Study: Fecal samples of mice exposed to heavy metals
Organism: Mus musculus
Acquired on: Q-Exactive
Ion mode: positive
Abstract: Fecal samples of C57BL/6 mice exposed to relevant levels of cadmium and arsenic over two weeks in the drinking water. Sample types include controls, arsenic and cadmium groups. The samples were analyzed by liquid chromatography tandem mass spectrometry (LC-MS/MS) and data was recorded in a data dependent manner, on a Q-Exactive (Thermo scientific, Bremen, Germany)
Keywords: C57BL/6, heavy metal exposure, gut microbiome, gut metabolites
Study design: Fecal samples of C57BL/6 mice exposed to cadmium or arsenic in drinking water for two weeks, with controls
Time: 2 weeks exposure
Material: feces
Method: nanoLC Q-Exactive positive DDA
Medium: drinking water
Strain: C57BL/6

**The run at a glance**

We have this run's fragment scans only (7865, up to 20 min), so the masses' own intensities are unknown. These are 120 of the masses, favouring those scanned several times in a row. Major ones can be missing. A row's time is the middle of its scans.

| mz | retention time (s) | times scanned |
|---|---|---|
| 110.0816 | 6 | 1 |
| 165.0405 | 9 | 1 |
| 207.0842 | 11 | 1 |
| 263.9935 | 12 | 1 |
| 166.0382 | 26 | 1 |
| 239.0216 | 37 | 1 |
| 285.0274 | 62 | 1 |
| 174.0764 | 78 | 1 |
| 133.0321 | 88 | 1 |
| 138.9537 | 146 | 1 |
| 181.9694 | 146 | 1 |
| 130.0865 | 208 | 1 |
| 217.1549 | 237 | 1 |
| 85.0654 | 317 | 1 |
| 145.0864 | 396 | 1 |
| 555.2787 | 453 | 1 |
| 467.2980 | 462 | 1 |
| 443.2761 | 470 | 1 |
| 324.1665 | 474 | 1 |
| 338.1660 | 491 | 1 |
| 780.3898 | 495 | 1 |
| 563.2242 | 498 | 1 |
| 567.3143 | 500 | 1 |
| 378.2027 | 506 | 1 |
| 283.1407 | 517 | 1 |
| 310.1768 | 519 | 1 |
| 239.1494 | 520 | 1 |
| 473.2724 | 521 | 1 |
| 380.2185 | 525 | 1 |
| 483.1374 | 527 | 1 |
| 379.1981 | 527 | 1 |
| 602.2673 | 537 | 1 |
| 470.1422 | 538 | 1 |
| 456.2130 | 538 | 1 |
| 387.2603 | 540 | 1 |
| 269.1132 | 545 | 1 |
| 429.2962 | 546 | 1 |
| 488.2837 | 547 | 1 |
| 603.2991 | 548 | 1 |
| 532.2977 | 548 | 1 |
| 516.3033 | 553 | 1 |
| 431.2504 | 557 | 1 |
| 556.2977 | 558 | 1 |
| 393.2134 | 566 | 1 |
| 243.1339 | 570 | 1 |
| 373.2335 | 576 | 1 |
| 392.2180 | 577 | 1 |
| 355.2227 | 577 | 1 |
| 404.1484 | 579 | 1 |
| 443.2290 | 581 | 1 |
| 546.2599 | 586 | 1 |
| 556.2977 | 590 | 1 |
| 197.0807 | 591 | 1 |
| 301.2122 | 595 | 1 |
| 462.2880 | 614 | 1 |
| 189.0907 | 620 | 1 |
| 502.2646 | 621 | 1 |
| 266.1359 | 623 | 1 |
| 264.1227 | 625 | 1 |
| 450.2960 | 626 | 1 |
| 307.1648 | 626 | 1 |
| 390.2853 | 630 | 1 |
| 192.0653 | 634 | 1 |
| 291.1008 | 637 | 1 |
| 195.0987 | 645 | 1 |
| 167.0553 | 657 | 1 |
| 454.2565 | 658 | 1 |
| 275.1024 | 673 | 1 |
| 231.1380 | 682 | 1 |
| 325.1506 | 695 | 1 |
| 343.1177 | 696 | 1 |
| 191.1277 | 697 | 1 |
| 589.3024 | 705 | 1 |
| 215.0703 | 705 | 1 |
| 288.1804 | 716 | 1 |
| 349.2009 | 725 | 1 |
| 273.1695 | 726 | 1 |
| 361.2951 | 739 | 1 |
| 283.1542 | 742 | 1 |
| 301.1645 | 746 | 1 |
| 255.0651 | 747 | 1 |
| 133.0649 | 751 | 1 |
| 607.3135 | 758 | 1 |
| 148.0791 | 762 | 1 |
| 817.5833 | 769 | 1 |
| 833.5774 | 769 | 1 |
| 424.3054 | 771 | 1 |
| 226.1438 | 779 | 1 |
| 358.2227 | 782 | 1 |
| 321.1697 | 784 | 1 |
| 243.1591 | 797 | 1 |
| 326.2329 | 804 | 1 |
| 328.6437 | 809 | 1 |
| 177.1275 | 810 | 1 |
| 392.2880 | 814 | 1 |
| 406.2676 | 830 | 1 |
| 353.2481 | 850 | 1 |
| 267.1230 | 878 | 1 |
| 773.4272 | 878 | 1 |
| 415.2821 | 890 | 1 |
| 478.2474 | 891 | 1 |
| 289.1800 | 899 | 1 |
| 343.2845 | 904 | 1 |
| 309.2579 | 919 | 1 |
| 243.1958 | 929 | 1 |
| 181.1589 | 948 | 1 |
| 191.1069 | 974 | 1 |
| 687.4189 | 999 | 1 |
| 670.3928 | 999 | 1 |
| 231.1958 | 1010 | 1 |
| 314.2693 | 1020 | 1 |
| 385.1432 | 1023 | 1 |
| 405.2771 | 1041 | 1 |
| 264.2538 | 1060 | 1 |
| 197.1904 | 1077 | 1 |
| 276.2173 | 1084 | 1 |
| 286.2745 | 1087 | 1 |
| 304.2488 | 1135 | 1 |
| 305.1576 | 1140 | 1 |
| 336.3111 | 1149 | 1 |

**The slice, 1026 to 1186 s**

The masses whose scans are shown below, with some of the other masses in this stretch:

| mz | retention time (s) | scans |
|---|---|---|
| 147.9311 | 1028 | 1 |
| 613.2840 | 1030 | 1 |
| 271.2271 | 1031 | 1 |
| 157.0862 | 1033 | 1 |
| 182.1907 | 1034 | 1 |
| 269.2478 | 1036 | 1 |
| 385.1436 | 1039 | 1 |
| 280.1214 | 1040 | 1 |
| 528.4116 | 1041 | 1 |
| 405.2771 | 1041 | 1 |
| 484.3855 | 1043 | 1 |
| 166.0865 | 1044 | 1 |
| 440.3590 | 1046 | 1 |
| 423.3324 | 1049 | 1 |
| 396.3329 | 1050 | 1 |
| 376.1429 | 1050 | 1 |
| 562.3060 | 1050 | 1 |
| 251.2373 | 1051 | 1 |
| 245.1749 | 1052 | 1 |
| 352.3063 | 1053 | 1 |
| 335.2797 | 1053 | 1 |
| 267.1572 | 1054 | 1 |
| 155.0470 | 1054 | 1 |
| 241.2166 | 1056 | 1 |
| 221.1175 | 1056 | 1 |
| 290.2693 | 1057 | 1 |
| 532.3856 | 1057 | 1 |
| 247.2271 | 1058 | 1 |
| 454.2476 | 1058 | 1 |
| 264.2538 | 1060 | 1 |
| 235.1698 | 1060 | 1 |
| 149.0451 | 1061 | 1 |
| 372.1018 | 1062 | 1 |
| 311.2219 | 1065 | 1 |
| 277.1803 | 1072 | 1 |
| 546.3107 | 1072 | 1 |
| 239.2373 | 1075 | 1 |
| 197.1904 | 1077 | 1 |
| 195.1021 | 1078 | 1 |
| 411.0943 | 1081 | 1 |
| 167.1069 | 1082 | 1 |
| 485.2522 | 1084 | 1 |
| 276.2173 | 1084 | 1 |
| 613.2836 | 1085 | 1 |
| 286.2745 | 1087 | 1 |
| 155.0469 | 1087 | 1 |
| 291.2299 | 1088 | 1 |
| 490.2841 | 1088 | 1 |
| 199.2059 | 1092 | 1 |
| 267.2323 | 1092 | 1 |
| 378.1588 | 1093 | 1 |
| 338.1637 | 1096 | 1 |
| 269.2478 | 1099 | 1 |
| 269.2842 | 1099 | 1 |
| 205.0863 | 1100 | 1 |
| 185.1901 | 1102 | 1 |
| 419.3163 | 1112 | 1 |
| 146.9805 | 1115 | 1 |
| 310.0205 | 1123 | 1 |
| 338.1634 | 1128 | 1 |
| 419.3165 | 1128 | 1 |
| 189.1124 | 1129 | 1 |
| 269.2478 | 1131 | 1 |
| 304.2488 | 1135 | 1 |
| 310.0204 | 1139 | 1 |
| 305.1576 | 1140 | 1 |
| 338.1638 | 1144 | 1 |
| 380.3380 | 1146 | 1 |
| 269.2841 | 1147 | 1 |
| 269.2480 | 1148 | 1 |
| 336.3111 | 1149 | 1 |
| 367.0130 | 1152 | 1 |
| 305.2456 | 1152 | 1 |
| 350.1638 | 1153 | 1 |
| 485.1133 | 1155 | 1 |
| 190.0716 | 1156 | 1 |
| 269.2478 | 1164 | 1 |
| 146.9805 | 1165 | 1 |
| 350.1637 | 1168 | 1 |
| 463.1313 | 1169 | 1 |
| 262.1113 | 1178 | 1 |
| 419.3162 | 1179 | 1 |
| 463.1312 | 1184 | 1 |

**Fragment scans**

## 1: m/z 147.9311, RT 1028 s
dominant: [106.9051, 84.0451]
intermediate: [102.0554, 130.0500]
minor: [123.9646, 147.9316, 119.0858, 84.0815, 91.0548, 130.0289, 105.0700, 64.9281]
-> No confident match or formula.

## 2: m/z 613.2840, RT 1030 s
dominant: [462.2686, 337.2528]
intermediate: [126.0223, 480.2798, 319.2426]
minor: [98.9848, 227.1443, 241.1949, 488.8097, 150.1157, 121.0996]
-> Tentatively 3-Sulfocholyltaurine, CC(CCC(=O)NCCS(=O)(=O)O)C1CCC2C3C(O)CC4CC(OS(=O)(=O)O)CCC4(C)C3CC(O)C12C or a related isomer (C26H45NO10S2, [M+NH4]+).
Chance of each structure for C26H45NO10S2 [M+NH4]+:
3-Sulfocholyltaurine, CC(CCC(=O)NCCS(=O)(=O)O)C1CCC2C3C(O)CC4CC(OS(=O)(=O)O)CCC4(C)C3CC(O)C12C (28%)
CC(CCC(=O)NCCS(=O)(=O)O)C1CCC2C3C(OS(=O)(=O)O)CC4CC(O)CCC4(C)C3CC(O)C12C (14%)
CC(CCC(=O)NCCS(=O)(=O)O)C1CCC2C3C(O)CC4CC(O)CCC4(C)C3CC(OS(=O)(=O)O)C12C (in silico) (3%)
none of these (55%)
Annotated peaks:
126.0223 = C2H8NO3S+
227.1443 = C16H19O+
480.2798 = C22H42NO10+

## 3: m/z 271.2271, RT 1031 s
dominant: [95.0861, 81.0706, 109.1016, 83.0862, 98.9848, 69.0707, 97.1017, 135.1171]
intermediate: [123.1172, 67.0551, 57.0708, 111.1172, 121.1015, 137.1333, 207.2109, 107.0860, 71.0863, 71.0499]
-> C16H31O3+; most likely C16H30O3 as [M+H]+. No structure assigned.
Annotated peaks:
57.0708 = C4H9+
67.0551 = C5H7+
69.0707 = C5H9+
71.0499 = C4H7O+
71.0863 = C5H11+
81.0706 = C6H9+
83.0862 = C6H11+
95.0861 = C7H11+
97.1017 = C7H13+
107.0860 = C8H11+
109.1016 = C8H13+
111.1172 = C8H15+
121.1015 = C9H13+
123.1172 = C9H15+
135.1171 = C10H15+
137.1333 = C10H17+
207.2109 = C15H27+

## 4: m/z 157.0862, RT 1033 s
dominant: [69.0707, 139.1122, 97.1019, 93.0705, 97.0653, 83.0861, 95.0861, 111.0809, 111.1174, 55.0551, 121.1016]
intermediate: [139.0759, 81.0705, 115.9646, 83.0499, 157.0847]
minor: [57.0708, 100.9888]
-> C8H13O3+; most likely C8H12O3 as [M+H]+. No structure assigned.
Annotated peaks:
55.0551 = C4H7+
57.0708 = C4H9+
69.0707 = C5H9+
81.0705 = C6H9+
83.0499 = C5H7O+
83.0861 = C6H11+
93.0705 = C7H9+
95.0861 = C7H11+
97.0653 = C6H9O+
111.0809 = C7H11O+
139.0759 = C8H11O2+
157.0847 = C8H13O3+ (precursor)

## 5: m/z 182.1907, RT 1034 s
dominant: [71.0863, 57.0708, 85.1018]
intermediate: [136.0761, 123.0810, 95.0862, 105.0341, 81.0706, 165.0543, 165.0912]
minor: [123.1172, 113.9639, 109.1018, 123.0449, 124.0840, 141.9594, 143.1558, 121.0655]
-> Composition C12H24N+; not identified further.
Annotated peaks:
57.0708 = C4H9+
71.0863 = C5H11+
81.0706 = C6H9+
85.1018 = C6H13+
95.0862 = C7H11+
109.1018 = C8H13+
123.1172 = C9H15+

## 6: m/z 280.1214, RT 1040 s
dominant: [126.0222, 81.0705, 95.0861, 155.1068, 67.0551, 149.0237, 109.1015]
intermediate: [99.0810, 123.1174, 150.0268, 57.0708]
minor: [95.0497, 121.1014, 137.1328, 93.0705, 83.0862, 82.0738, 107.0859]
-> Ranked ion formulas (unconfirmed): C11H22NO5S+, score 0.74; C14H19ClN3O+, score 0.12. Top candidate: [M+H]+ of C11H21NO5S. Assuming C11H22NO5S+: assigned product ions: 155.1068 C9H15O2+, 149.0237 C8H5O3+, 137.1328 C10H17+, 126.0222 C2H8NO3S+, 123.1174 C9H15+, 121.1014 C9H13+, 109.1015 C8H13+, 107.0859 C8H11+, 99.0810 C6H11O+, 95.0861 C7H11+, 95.0497 C6H7O+, 93.0705 C7H9+, 83.0862 C6H11+, 81.0705 C6H9+, 67.0551 C5H7+, 57.0708 C4H9+.

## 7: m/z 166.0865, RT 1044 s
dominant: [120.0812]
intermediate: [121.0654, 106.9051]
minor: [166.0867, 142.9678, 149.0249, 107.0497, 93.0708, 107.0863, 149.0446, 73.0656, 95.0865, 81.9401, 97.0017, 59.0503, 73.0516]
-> Composition C9H12NO2+; not identified further.
Chance of each structure for C9H8O2 [M+NH4]+:
Cinnamic acid, O=C(O)C=Cc1ccccc1 (29%)
none of these (71%)
Annotated peaks:
120.0812 = C8H10N+
121.0654 = C8H9O+
166.0867 = C9H12NO2+ (precursor)

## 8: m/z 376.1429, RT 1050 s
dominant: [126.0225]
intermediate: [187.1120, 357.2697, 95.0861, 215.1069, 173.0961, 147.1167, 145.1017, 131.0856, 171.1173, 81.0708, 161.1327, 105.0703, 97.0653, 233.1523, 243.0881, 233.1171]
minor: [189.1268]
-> Best ion formula, uncertain: C16H26NO7S+.
Annotated peaks:
81.0708 = C6H9+
95.0861 = C7H11+
97.0653 = C6H9O+
105.0703 = C8H9+
126.0225 = C2H8NO3S+
131.0856 = C10H11+
145.1017 = C11H13+
147.1167 = C11H15+
161.1327 = C12H17+
171.1173 = C13H15+
173.0961 = C12H13O+
187.1120 = C13H15O+
215.1069 = C14H15O2+
233.1171 = C14H17O3+
243.0881 = C11H15O6+

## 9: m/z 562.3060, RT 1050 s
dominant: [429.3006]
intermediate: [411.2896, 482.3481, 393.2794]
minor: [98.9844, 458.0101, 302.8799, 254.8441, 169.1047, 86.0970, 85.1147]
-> Ranked ion formulas (unconfirmed): C27H50NO7P2+, score 0.40.

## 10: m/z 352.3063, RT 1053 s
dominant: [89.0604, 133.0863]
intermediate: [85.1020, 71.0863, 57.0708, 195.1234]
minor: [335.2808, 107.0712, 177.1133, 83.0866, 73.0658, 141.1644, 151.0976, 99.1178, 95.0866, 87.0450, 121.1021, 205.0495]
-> C18H42NO5+; most likely C18H38O5 as [M+NH4]+. No structure assigned. Likely class: Organooxygen compounds.
Chance of each structure for C18H38O5 [M+NH4]+:
2-[2-[2-(2-decoxyethoxy)ethoxy]ethoxy]ethanol, CCCCCCCCCCOCCOCCOCCOCCO (32%)
2-[2-[2-[2-(8-methylnonoxy)ethoxy]ethoxy]ethoxy]ethanol, CC(C)CCCCCCCOCCOCCOCCOCCO (5%)
none of these (63%)
Annotated peaks:
57.0708 = C4H9+
71.0863 = C5H11+
83.0866 = C6H11+
85.1020 = C6H13+
107.0712 = C4H11O3+
195.1234 = C8H19O5+
335.2808 = C18H39O5+

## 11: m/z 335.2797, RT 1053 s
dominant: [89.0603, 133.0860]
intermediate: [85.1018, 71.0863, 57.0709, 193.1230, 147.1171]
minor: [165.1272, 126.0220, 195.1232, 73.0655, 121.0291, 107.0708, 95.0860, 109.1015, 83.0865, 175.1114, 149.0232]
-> Appears at about the same time as scan 10, and the two masses fit one molecule, C18H38O5, as [M+NH4]+ there and [M+H]+ here. Tentatively 2-[2-[2-(2-decoxyethoxy)ethoxy]ethoxy]ethanol, CCCCCCCCCCOCCOCCOCCOCCO or a related isomer (C18H38O5, [M+H]+).
Annotated peaks:
57.0709 = C4H9+
71.0863 = C5H11+
85.1018 = C6H13+
147.1171 = C11H15+
165.1272 = C11H17O+

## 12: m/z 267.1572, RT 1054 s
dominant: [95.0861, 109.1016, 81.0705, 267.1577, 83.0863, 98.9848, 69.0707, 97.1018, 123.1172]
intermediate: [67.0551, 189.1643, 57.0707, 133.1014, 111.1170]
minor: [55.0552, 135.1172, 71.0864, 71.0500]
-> Composition C13H24NaO4+; not identified further. This ion alone may not settle the call.
Annotated peaks:
55.0552 = C4H7+
57.0707 = C4H9+
67.0551 = C5H7+
69.0707 = C5H9+
71.0500 = C4H7O+
71.0864 = C5H11+
81.0705 = C6H9+
83.0863 = C6H11+
95.0861 = C7H11+
97.1018 = C7H13+
109.1016 = C8H13+
111.1170 = C8H15+
123.1172 = C9H15+
133.1014 = C10H13+
135.1172 = C10H15+
267.1577 = C13H24NaO4+ (precursor)

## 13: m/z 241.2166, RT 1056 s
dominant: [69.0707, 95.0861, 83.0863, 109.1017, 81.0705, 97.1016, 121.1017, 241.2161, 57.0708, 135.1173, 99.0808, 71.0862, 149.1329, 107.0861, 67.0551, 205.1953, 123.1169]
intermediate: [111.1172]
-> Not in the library, but it fragments like FA 14:1 offset by +14.0157 = +CH2. That gives C15H28O2 ([M+H]+). Suggests one more CH2 (methylated form or homolog). Treat the relationship as a lead only.
Annotated peaks:
57.0708 = C4H9+
67.0551 = C5H7+
69.0707 = C5H9+
71.0862 = C5H11+
81.0705 = C6H9+
83.0863 = C6H11+
95.0861 = C7H11+
97.1016 = C7H13+
99.0808 = C6H11O+
107.0861 = C8H11+
109.1017 = C8H13+
111.1172 = C8H15+
121.1017 = C9H13+
123.1169 = C9H15+
205.1953 = C15H25+
241.2161 = C15H29O2+ (precursor)

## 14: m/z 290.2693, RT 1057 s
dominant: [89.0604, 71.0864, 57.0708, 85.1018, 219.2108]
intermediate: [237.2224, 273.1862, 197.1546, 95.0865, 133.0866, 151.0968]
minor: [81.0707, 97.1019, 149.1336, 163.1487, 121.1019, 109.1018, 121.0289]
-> Composition C16H36NO3+; not identified further.
Annotated peaks:
57.0708 = C4H9+
71.0864 = C5H11+
81.0707 = C6H9+
85.1018 = C6H13+
95.0865 = C7H11+
97.1019 = C7H13+
109.1018 = C8H13+
121.1019 = C9H13+
149.1336 = C11H17+
219.2108 = C16H27+
237.2224 = C16H29O+

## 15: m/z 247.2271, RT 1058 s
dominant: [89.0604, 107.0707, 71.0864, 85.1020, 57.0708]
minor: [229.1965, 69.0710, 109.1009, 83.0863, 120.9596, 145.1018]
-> Tentatively 2-(2-decoxyethoxy)ethanol, CCCCCCCCCCOCCOCCO or a related isomer (C14H30O3, [M+H]+).
Annotated peaks:
57.0708 = C4H9+
69.0710 = C5H9+
71.0864 = C5H11+
85.1020 = C6H13+
107.0707 = C4H11O3+

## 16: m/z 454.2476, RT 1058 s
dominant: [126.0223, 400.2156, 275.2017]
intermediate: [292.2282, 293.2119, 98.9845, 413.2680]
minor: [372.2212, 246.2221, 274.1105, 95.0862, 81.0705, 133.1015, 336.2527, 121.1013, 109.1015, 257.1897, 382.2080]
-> Mass differences fit 3 H2O to 400.2156. Low-mass fragments fit 133.1015 C10H13+, 121.1013 C9H13+, 109.1015 C8H13+, 95.0862 C7H11+, 81.0705 C6H9+. Ranked ion formulas (unconfirmed): C20H40NO8S+, score 0.29.

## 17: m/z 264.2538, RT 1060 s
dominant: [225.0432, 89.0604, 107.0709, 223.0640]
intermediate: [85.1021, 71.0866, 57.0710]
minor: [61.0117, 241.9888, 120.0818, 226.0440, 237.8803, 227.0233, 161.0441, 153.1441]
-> Elutes with scan 15, and together they fit one molecule, C14H30O3, as [M+H]+ there and [M+NH4]+ here. The ion is then C14H34NO3+.
Chance of each structure for C14H30O3 [M+NH4]+:
2-(2-decoxyethoxy)ethanol, CCCCCCCCCCOCCOCCO (23%)
2-(2-decan-2-yloxyethoxy)ethanol, CCCCCCCCC(C)OCCOCCO (5%)
2-[2-(7-methylnonoxy)ethoxy]ethanol, CCC(C)CCCCCCOCCOCCO (4%)
none of these (68%)
Annotated peaks:
57.0710 = C4H9+
71.0866 = C5H11+
85.1021 = C6H13+
107.0709 = C4H11O3+

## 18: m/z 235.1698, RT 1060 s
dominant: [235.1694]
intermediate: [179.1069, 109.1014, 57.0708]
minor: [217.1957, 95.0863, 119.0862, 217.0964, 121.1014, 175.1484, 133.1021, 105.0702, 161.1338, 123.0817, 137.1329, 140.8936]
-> C15H23O2+; most likely C15H22O2 as [M+H]+. No structure assigned.
Chance of each structure for C15H22O2 [M+H]+:
3,5-Ditert-butyl-4-hydroxybenzaldehyde, CC(C)(C)c1cc(C=O)cc(C(C)(C)C)c1O (11%)
3,5-Di-tert-butylsalicylaldehyde, CC(C)(C)c1cc(C=O)c(O)c(C(C)(C)C)c1 (11%)
3,5-Di-tert-butylbenzoic acid, CC(C)(C)c1cc(C(=O)O)cc(C(C)(C)C)c1 (4%)
none of these (74%)
Annotated peaks:
57.0708 = C4H9+
95.0863 = C7H11+
105.0702 = C8H9+
109.1014 = C8H13+
119.0862 = C9H11+
121.1014 = C9H13+
123.0817 = C8H11O+
133.1021 = C10H13+
137.1329 = C10H17+
161.1338 = C12H17+
175.1484 = C13H19+
179.1069 = C11H15O2+
235.1694 = C15H23O2+ (precursor)

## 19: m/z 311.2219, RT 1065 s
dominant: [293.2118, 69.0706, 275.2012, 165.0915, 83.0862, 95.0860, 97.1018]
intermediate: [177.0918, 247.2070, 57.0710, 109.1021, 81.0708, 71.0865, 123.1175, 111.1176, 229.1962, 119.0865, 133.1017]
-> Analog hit: Nephromopsic acid | CCCCCCCCCCCCCC1OC(=O)C(C)C1C(=O)O | [M+H]+ | delta -16.0313 | -CH4. Formula C18H30O4, [M+H]+. The scaffold is a hypothesis.
Annotated peaks:
57.0710 = C4H9+
69.0706 = C5H9+
71.0865 = C5H11+
81.0708 = C6H9+
83.0862 = C6H11+
95.0860 = C7H11+
97.1018 = C7H13+
109.1021 = C8H13+
111.1176 = C8H15+
119.0865 = C9H11+
123.1175 = C9H15+
133.1017 = C10H13+
165.0915 = C10H13O2+
229.1962 = C17H25+
247.2070 = C17H27O+
275.2012 = C18H27O2+
293.2118 = C18H29O3+

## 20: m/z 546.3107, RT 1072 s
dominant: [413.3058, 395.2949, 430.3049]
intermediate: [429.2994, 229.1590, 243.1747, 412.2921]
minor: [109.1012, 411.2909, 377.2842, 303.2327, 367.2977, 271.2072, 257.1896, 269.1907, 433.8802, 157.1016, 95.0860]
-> Low-mass fragments fit 157.1016 C12H13+, 109.1012 C8H13+, 95.0860 C7H11+.

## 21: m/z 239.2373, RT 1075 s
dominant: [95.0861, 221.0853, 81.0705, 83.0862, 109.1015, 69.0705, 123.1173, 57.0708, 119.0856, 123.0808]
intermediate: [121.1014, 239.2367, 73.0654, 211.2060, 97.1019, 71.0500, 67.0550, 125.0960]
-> C16H31O+; most likely C16H30O as [M+H]+. No structure assigned.
Annotated peaks:
57.0708 = C4H9+
67.0550 = C5H7+
69.0705 = C5H9+
71.0500 = C4H7O+
73.0654 = C4H9O+
81.0705 = C6H9+
83.0862 = C6H11+
95.0861 = C7H11+
97.1019 = C7H13+
109.1015 = C8H13+
121.1014 = C9H13+
123.1173 = C9H15+
125.0960 = C8H13O+
211.2060 = C14H27O+
239.2367 = C16H31O+ (precursor)

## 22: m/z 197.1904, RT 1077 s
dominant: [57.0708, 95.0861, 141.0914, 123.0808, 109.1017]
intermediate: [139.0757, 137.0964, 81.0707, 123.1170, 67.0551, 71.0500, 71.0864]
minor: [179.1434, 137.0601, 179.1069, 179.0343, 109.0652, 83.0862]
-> C13H25O+; most likely C13H24O as [M+H]+. No structure assigned.
Annotated peaks:
57.0708 = C4H9+
67.0551 = C5H7+
71.0500 = C4H7O+
71.0864 = C5H11+
81.0707 = C6H9+
83.0862 = C6H11+
95.0861 = C7H11+
109.1017 = C8H13+
123.1170 = C9H15+

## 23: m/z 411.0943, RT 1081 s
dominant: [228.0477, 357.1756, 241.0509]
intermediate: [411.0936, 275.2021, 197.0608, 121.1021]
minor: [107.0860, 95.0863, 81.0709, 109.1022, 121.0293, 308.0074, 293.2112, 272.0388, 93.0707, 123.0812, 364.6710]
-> Low-mass fragments fit 123.0812 C8H11O+, 121.1021 C9H13+, 109.1022 C8H13+, 107.0860 C8H11+, 95.0863 C7H11+, 93.0707 C7H9+, 81.0709 C6H9+.

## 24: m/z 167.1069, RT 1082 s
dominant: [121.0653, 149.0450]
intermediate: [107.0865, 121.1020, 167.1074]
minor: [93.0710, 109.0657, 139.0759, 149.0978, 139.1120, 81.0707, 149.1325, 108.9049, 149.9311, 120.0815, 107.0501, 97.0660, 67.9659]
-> C10H15O2+; most likely C10H14O2 as [M+H]+. No structure assigned.
Annotated peaks:
81.0707 = C6H9+
93.0710 = C7H9+
97.0660 = C6H9O+
107.0501 = C7H7O+
107.0865 = C8H11+
109.0657 = C7H9O+
121.0653 = C8H9O+
121.1020 = C9H13+
139.0759 = C8H11O2+
139.1120 = C9H15O+
167.1074 = C10H15O2+ (precursor)

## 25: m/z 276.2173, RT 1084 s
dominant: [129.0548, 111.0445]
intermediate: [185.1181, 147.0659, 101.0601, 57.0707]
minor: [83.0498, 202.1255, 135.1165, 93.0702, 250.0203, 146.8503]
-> Likely dibutyladipate, CCCCOC(=O)CCCCC(=O)OCCCC (C14H26O4, [M+NH4]+). Likely class: Fatty Acyls.
Chance of each structure for C14H26O4 [M+NH4]+:
dibutyladipate, CCCCOC(=O)CCCCC(=O)OCCCC (87%)
Diisobutyl adipate, CC(C)COC(=O)CCCCC(=O)OCC(C)C (3%)
none of these (10%)
Annotated peaks:
57.0707 = C4H9+ (piece *CCCC)
101.0601 = C5H9O2+ (piece *C(=O)OCCCC)
111.0445 = C6H7O2+
129.0548 = C6H9O3+
147.0659 = C6H11O4+

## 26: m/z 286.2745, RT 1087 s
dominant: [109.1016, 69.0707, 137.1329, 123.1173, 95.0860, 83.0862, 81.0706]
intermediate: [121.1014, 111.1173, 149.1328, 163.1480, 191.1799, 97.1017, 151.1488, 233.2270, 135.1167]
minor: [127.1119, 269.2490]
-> C17H36NO2+; most likely C17H32O2 as [M+NH4]+. No structure assigned.
Annotated peaks:
69.0707 = C5H9+
81.0706 = C6H9+
83.0862 = C6H11+
95.0860 = C7H11+
97.1017 = C7H13+
109.1016 = C8H13+
111.1173 = C8H15+
121.1014 = C9H13+
123.1173 = C9H15+
127.1119 = C8H15O+
135.1167 = C10H15+
137.1329 = C10H17+
149.1328 = C11H17+
151.1488 = C11H19+
191.1799 = C14H23+
233.2270 = C17H29+
269.2490 = C17H33O2+

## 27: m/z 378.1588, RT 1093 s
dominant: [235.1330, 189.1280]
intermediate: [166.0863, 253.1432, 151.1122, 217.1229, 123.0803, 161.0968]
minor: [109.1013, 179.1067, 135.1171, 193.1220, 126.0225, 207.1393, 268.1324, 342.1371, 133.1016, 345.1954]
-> Low-mass fragments fit 135.1171 C10H15+, 109.1013 C8H13+. Ranked ion formulas (unconfirmed): C16H28NO7S+, score 0.35.

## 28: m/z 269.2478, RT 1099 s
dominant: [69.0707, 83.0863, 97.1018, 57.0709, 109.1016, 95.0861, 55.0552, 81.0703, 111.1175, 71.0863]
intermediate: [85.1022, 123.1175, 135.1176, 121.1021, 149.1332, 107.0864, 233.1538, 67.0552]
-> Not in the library, but it fragments like FA 16:1 offset by +14.0157 = +CH2. That gives C17H32O2 ([M+H]+). Likely change: one more CH2 (methylated form or homolog). The link is tentative.
Annotated peaks:
55.0552 = C4H7+
57.0709 = C4H9+
67.0552 = C5H7+
69.0707 = C5H9+
71.0863 = C5H11+
81.0703 = C6H9+
83.0863 = C6H11+
85.1022 = C6H13+
95.0861 = C7H11+
97.1018 = C7H13+
107.0864 = C8H11+
109.1016 = C8H13+
111.1175 = C8H15+
121.1021 = C9H13+
123.1175 = C9H15+
135.1176 = C10H15+

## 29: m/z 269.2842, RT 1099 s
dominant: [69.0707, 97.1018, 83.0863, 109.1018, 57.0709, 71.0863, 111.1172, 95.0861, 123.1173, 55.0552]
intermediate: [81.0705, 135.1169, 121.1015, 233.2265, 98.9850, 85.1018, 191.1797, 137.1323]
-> C18H37O+; most likely C18H36O as [M+H]+. No structure assigned.
Annotated peaks:
55.0552 = C4H7+
57.0709 = C4H9+
69.0707 = C5H9+
71.0863 = C5H11+
81.0705 = C6H9+
83.0863 = C6H11+
85.1018 = C6H13+
95.0861 = C7H11+
97.1018 = C7H13+
109.1018 = C8H13+
111.1172 = C8H15+
123.1173 = C9H15+
137.1323 = C10H17+

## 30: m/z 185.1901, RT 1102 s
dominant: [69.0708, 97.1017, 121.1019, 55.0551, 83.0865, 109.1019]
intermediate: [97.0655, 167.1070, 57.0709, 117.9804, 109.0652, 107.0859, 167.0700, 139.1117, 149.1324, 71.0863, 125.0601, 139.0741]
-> C12H25O+; most likely C12H24O as [M+H]+. No structure assigned.
Annotated peaks:
55.0551 = C4H7+
57.0709 = C4H9+
69.0708 = C5H9+
71.0863 = C5H11+
83.0865 = C6H11+
97.1017 = C7H13+

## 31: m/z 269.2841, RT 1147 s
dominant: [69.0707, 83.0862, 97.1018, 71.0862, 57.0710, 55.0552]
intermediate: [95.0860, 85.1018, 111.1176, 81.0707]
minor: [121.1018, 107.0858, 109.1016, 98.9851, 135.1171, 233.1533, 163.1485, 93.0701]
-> Composition C18H37O+; not identified further.
Annotated peaks:
55.0552 = C4H7+
57.0710 = C4H9+
69.0707 = C5H9+
71.0862 = C5H11+
81.0707 = C6H9+
83.0862 = C6H11+
85.1018 = C6H13+
95.0860 = C7H11+
97.1018 = C7H13+
109.1016 = C8H13+
111.1176 = C8H15+

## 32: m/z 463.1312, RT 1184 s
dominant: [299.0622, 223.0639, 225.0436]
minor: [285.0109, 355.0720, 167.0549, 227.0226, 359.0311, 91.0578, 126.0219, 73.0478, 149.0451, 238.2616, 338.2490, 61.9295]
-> Likely siloxane background ion.

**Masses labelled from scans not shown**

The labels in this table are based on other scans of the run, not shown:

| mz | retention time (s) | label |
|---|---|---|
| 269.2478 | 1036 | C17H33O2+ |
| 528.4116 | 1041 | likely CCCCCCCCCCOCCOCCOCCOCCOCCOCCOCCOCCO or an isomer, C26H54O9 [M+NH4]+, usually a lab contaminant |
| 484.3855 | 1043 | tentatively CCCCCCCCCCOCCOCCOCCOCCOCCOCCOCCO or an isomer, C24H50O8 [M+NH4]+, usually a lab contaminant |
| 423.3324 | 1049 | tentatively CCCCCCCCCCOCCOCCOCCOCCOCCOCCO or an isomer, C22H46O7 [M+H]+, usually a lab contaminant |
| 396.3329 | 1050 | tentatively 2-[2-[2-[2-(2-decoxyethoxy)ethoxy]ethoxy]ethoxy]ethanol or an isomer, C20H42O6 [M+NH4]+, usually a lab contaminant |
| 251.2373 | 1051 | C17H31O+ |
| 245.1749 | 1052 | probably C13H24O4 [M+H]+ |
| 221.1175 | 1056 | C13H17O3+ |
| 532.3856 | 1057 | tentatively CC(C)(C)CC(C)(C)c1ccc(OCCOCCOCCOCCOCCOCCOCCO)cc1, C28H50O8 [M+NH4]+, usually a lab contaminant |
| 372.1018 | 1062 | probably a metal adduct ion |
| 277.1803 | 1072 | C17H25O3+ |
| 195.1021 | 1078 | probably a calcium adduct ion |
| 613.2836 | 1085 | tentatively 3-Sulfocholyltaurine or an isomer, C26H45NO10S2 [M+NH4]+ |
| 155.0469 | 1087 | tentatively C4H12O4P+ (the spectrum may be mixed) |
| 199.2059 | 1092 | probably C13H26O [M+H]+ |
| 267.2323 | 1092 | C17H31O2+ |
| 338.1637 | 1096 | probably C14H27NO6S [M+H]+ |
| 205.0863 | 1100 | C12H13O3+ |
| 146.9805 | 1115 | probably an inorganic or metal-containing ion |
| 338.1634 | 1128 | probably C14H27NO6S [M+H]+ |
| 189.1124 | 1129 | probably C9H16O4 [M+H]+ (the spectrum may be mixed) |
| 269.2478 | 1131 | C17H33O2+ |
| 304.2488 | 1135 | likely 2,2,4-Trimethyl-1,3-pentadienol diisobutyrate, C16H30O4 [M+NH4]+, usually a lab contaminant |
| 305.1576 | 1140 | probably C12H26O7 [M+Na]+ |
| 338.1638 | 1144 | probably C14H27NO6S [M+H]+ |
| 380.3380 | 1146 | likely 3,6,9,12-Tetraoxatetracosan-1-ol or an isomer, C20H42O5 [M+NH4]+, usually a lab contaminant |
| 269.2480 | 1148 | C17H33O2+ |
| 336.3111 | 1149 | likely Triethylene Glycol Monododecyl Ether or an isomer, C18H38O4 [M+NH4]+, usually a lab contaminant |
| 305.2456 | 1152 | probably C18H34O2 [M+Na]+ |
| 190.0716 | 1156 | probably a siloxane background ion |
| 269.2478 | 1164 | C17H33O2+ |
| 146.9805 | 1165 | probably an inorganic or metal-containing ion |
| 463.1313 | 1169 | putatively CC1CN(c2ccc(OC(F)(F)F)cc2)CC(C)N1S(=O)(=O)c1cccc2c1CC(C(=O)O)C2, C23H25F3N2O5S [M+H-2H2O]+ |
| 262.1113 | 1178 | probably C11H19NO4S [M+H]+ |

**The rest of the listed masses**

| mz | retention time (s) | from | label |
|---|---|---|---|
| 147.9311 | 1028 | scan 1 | unassigned |
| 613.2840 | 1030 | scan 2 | tentatively 3-Sulfocholyltaurine or an isomer, C26H45NO10S2 [M+NH4]+ |
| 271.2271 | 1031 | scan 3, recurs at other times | probably C16H30O3 [M+H]+ (perhaps background, or a peak's tail) |
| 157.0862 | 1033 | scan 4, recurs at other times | probably C8H12O3 [M+H]+ (perhaps background, or a peak's tail) |
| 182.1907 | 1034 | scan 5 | C12H24N+ |
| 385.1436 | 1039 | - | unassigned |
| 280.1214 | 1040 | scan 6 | unassigned |
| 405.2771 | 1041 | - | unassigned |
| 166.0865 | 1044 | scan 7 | C9H12NO2+ |
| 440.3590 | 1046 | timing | probably [M+NH4]+ of the molecule that gives 423.3324 (tentatively CCCCCCCCCCOCCOCCOCCOCCOCCOCCO or an isomer), usually a lab contaminant |
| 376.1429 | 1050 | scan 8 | tentatively C16H26NO7S+ |
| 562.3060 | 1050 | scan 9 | unassigned |
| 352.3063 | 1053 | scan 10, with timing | probably [M+NH4]+ of the molecule that gives 335.2797 (C18H38O5), usually a lab contaminant |
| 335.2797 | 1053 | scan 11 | tentatively 2-[2-[2-(2-decoxyethoxy)ethoxy]ethoxy]ethanol or an isomer, C18H38O5 [M+H]+, usually a lab contaminant |
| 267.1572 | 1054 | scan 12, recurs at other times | probably C13H24NaO4+ (perhaps background, or a peak's tail) |
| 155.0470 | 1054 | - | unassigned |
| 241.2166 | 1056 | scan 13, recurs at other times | probably C15H28O2 [M+H]+ (perhaps background, or a peak's tail) |
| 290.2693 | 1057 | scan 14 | C16H36NO3+ |
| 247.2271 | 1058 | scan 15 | tentatively 2-(2-decoxyethoxy)ethanol or an isomer, C14H30O3 [M+H]+, usually a lab contaminant |
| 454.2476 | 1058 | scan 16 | unassigned |
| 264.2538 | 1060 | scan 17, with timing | probably [M+NH4]+ of the molecule that gives 247.2271 (tentatively 2-(2-decoxyethoxy)ethanol or an isomer), usually a lab contaminant |
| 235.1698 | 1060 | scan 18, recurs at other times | probably C15H22O2 [M+H]+ (perhaps background, or a peak's tail) |
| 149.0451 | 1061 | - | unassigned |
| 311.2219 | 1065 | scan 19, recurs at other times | probably C18H30O4 [M+H]+ (perhaps background, or a peak's tail) |
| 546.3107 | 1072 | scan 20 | unassigned |
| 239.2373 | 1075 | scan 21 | probably C16H30O [M+H]+ |
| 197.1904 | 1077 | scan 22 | probably C13H24O [M+H]+ |
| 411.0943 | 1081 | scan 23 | unassigned |
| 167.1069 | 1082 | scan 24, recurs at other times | probably C10H14O2 [M+H]+ (perhaps background, or a peak's tail) |
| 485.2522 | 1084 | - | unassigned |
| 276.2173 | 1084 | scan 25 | likely dibutyladipate, C14H26O4 [M+NH4]+, usually a lab contaminant |
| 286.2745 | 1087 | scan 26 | probably C17H32O2 [M+NH4]+ |
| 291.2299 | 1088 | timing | probably [M+Na]+ of the molecule that gives 286.2745 (C17H32O2) |
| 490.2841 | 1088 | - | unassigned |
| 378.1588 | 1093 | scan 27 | unassigned |
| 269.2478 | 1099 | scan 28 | probably C17H32O2 [M+H]+ |
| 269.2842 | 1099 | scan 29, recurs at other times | probably C18H36O [M+H]+ (perhaps background, or a peak's tail) |
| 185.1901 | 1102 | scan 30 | probably C12H24O [M+H]+ |
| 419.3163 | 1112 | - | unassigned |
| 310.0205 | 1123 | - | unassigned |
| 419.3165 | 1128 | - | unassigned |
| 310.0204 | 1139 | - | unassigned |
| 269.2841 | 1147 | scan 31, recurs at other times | C18H37O+ (perhaps background, or a peak's tail) |
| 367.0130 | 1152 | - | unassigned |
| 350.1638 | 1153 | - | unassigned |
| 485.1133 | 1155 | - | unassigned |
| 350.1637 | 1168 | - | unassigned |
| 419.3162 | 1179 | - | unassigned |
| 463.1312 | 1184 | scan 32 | probably a siloxane background ion |

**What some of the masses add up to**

- At 1049 s, 2 masses probably come from one molecule, tentatively CCCCCCCCCCOCCOCCOCCOCCOCCOCCO or an isomer (C22H46O7), usually a lab contaminant: 423.3324 [M+H]+ and 440.3590 [M+NH4]+.
- At 1053 s, 2 masses probably come from one molecule, tentatively 2-[2-[2-(2-decoxyethoxy)ethoxy]ethoxy]ethanol or an isomer (C18H38O5), usually a lab contaminant: 335.2797 [M+H]+ and 352.3063 [M+NH4]+.
- At 1058 s, 2 masses probably come from one molecule, tentatively 2-(2-decoxyethoxy)ethanol or an isomer (C14H30O3), usually a lab contaminant: 247.2271 [M+H]+ and 264.2538 [M+NH4]+.
- At 1087 s, 2 masses probably come from one molecule, C17H32O2: 286.2745 [M+NH4]+ and 291.2299 [M+Na]+.